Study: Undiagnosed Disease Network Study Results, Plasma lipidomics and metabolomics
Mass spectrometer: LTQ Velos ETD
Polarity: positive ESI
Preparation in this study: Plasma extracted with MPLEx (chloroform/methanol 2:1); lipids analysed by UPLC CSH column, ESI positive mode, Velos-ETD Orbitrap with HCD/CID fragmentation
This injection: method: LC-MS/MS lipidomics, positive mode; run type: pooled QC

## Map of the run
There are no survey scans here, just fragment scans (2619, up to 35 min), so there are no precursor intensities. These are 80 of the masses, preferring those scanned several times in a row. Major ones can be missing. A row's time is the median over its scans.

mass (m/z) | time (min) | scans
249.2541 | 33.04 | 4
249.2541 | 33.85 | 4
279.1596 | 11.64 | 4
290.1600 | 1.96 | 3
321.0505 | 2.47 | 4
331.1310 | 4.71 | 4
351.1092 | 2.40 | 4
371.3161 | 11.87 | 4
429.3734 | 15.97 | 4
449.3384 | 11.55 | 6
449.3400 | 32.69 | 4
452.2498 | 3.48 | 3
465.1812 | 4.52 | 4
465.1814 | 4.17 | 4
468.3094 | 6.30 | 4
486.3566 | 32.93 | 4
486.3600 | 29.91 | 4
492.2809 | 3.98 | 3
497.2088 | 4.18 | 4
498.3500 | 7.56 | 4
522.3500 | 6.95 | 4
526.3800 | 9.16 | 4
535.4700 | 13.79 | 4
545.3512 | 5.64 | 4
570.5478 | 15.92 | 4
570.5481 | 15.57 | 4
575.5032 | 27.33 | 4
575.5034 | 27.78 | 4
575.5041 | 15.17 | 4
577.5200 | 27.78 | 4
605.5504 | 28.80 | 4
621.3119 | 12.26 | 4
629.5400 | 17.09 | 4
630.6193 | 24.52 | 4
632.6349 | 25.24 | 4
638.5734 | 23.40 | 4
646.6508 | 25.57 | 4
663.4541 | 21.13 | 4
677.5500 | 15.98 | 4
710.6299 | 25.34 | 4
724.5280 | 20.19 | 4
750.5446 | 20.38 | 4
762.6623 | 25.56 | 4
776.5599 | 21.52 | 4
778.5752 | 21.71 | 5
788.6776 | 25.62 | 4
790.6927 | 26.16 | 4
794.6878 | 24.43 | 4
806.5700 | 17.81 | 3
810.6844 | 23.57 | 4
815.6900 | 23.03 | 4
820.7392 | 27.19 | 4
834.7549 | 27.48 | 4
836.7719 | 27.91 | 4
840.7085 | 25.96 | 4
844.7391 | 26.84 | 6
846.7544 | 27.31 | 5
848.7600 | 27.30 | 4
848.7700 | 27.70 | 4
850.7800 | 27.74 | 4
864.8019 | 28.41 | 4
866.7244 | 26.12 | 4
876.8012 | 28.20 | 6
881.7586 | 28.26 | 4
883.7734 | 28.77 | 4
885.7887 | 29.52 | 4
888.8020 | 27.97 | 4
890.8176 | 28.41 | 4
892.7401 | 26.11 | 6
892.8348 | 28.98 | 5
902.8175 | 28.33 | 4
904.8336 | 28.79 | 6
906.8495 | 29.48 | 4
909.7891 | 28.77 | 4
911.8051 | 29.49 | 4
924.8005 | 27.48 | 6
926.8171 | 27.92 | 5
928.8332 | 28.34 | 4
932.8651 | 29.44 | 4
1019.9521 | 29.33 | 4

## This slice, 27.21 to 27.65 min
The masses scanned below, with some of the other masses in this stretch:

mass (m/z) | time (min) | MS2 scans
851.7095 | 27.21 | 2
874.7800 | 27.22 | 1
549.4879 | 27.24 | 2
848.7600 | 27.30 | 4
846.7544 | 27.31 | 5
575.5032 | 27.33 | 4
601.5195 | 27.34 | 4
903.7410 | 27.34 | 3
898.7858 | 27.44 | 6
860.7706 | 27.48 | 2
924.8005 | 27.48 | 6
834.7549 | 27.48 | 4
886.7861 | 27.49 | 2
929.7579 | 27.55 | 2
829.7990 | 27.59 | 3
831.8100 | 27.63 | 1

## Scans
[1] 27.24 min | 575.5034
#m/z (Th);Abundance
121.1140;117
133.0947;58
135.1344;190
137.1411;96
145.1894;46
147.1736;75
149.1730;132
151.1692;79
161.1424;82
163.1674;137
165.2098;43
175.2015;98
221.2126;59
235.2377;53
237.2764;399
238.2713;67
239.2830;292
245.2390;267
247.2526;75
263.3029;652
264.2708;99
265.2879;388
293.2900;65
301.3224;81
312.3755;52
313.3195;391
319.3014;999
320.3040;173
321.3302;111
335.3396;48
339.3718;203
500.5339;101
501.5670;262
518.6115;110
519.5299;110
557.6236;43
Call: Best ion formula, uncertain: C37H67O4+.

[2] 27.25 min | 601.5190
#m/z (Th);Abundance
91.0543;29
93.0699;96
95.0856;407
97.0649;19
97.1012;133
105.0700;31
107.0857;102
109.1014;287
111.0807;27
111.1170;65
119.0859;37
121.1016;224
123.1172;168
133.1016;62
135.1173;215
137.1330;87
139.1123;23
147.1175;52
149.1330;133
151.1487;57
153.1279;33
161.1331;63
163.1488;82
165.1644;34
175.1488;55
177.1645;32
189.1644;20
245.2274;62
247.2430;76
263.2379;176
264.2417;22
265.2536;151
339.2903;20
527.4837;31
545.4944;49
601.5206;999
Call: Likely formula C39H70O5 ([M+H-H2O]+, ion C39H69O4+). Confidence 0.85.
Fragment ions: 91.0543 C7H7+; 93.0699 C7H9+; 95.0856 C7H11+; 97.0649 C6H9O+; 97.1012 C7H13+; 105.0700 C8H9+; 107.0857 C8H11+; 109.1014 C8H13+; 111.0807 C7H11O+; 111.1170 C8H15+; 119.0859 C9H11+; 121.1016 C9H13+; 123.1172 C9H15+; 133.1016 C10H13+; 135.1173 C10H15+; 137.1330 C10H17+; 139.1123 C9H15O+; 147.1175 C11H15+; 149.1330 C11H17+; 151.1487 C11H19+; 153.1279 C10H17O+; 161.1331 C12H17+; 163.1488 C12H19+; 165.1644 C12H21+; 175.1488 C13H19+; 177.1645 C13H21+; 189.1644 C14H21+; 245.2274 C18H29+; 247.2430 C18H31+; 263.2379 C18H31O+; 265.2536 C18H33O+; 339.2903 C21H39O3+; 527.4837 C36H63O2+ (loss of C3H6O2); 545.4944 C36H65O3+ (loss of C3H4O); 601.5206 C39H69O4+ (precursor)

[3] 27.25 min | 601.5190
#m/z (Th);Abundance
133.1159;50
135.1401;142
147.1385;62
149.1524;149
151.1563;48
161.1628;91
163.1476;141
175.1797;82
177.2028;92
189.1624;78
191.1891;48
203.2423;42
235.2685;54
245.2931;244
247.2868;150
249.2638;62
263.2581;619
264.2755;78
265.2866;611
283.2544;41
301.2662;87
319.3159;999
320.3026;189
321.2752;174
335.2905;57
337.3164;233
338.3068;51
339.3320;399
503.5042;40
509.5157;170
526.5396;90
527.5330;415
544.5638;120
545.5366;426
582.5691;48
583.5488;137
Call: Best ion formula, uncertain: C39H69O4+.

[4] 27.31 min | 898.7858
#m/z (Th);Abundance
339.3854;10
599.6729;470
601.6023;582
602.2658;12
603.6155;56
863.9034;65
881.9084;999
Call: Ion formula C57H104NO6+; adduct and structure open. A better scan would help confirm this.

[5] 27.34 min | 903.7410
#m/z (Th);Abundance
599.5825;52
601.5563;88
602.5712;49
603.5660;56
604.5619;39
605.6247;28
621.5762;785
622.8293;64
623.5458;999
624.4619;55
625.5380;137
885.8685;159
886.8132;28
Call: Best ion formula, uncertain: C57H100NaO6+. A better scan would help confirm this.

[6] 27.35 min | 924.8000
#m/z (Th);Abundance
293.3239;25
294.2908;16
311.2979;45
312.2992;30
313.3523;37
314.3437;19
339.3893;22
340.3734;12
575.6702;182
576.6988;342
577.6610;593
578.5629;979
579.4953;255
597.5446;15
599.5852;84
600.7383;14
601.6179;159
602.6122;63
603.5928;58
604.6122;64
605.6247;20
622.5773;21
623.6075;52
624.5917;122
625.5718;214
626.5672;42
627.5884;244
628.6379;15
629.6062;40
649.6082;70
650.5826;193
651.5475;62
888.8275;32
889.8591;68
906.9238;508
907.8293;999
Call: Best ion formula, uncertain: C59H106NO6+. A better scan would help confirm this.

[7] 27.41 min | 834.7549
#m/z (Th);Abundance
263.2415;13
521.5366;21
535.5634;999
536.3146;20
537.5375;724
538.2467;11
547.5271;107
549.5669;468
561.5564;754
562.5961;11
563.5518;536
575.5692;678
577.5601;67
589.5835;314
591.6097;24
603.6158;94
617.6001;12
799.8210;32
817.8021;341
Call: Best ion formula, uncertain: C52H100NO6+. A better scan would help confirm this.

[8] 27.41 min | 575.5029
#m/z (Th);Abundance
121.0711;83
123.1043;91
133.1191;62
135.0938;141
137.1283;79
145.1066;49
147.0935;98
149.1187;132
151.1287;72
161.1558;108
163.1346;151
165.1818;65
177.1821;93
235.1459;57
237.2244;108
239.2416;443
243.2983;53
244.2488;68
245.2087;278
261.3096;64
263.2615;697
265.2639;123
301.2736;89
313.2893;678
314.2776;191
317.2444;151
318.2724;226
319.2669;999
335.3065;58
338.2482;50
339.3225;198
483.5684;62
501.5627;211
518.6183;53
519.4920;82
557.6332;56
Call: Best ion formula, uncertain: C37H67O4+.

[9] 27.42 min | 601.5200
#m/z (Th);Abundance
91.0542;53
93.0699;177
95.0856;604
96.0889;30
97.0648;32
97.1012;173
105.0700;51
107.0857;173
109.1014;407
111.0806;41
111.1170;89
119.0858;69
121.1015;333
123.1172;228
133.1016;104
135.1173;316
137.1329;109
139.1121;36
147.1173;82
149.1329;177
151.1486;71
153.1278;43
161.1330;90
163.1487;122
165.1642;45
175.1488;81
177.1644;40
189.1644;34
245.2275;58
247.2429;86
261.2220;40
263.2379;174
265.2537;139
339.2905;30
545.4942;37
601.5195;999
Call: Likely formula C39H70O5 ([M+H-H2O]+, ion C39H69O4+). Confidence 0.84.
Fragment ions: 91.0542 C7H7+; 93.0699 C7H9+; 95.0856 C7H11+; 97.0648 C6H9O+; 97.1012 C7H13+; 105.0700 C8H9+; 107.0857 C8H11+; 109.1014 C8H13+; 111.0806 C7H11O+; 111.1170 C8H15+; 119.0858 C9H11+; 121.1015 C9H13+; 123.1172 C9H15+; 133.1016 C10H13+; 135.1173 C10H15+; 137.1329 C10H17+; 139.1121 C9H15O+; 147.1173 C11H15+; 149.1329 C11H17+; 151.1486 C11H19+; 153.1278 C10H17O+; 161.1330 C12H17+; 163.1487 C12H19+; 165.1642 C12H21+; 175.1488 C13H19+; 177.1644 C13H21+; 189.1644 C14H21+; 245.2275 C18H29+; 247.2429 C18H31+; 261.2220 C18H29O+; 263.2379 C18H31O+; 265.2537 C18H33O+; 339.2905 C21H39O3+; 545.4942 C36H65O3+ (loss of C3H4O); 601.5195 C39H69O4+ (precursor)

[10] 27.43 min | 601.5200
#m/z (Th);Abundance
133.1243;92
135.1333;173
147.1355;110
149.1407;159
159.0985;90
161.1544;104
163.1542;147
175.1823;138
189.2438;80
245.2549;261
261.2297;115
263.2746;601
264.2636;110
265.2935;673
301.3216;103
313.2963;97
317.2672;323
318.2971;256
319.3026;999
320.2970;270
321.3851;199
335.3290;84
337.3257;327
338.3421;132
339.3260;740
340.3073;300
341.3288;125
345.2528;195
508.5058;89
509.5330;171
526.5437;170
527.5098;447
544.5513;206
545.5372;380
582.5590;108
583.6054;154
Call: Best ion formula, uncertain: C39H69O4+.

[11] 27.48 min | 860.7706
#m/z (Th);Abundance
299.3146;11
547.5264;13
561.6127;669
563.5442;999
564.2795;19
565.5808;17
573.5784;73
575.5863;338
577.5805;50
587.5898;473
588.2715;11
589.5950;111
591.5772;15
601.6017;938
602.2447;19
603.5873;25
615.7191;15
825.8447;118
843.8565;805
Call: Best ion formula, uncertain: C54H102NO6+.

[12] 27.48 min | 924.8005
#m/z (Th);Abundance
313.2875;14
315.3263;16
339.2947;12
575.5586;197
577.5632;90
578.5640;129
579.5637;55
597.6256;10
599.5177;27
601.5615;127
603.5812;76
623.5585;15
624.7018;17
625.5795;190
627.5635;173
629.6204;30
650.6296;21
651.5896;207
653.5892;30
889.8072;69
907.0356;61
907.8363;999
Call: Best ion formula, uncertain: C59H106NO6+.

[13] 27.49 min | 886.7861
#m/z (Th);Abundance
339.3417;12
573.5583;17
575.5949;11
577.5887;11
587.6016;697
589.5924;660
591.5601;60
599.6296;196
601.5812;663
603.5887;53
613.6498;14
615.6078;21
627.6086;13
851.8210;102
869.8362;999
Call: Best ion formula, uncertain: C56H104NO6+. A better scan would help confirm this. Confidence 0.78.
Fragment ions: 589.5924 C40H77O2+

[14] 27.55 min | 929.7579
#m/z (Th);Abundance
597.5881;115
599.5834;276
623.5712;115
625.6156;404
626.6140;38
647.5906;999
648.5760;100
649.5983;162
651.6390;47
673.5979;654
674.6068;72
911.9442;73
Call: Ion formula C59H102NaO6+; adduct and structure open. A better scan would help confirm this.

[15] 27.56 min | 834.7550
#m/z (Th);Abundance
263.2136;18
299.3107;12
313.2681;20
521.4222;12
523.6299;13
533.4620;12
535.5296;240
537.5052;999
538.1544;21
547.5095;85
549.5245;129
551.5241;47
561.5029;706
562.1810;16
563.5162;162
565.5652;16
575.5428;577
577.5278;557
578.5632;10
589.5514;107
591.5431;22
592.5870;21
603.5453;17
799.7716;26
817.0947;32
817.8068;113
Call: Best ion formula, uncertain: C52H100NO6+.

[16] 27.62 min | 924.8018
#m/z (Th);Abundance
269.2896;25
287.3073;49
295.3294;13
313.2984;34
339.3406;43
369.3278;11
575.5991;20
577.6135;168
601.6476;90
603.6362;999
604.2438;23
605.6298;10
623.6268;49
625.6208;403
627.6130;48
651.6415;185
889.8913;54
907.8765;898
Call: Best ion formula, uncertain: C59H106NO6+. A better scan would help confirm this.

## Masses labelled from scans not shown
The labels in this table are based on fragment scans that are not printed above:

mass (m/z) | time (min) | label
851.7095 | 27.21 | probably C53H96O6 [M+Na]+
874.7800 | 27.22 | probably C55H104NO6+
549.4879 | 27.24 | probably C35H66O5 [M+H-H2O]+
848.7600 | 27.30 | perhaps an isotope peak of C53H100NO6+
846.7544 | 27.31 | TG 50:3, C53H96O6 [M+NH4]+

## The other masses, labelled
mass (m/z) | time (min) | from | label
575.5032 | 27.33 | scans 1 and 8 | tentatively C37H67O4+
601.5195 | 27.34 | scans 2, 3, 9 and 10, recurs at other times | probably C39H70O5 [M+H-H2O]+ (perhaps background, or a peak's tail)
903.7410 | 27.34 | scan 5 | tentatively C57H100NaO6+
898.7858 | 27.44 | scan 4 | probably C57H104NO6+
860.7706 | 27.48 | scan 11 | tentatively C54H102NO6+
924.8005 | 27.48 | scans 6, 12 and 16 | tentatively C59H106NO6+
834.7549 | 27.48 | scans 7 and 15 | tentatively C52H100NO6+
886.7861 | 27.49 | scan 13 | tentatively C56H104NO6+
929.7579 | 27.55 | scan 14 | probably C59H102NaO6+
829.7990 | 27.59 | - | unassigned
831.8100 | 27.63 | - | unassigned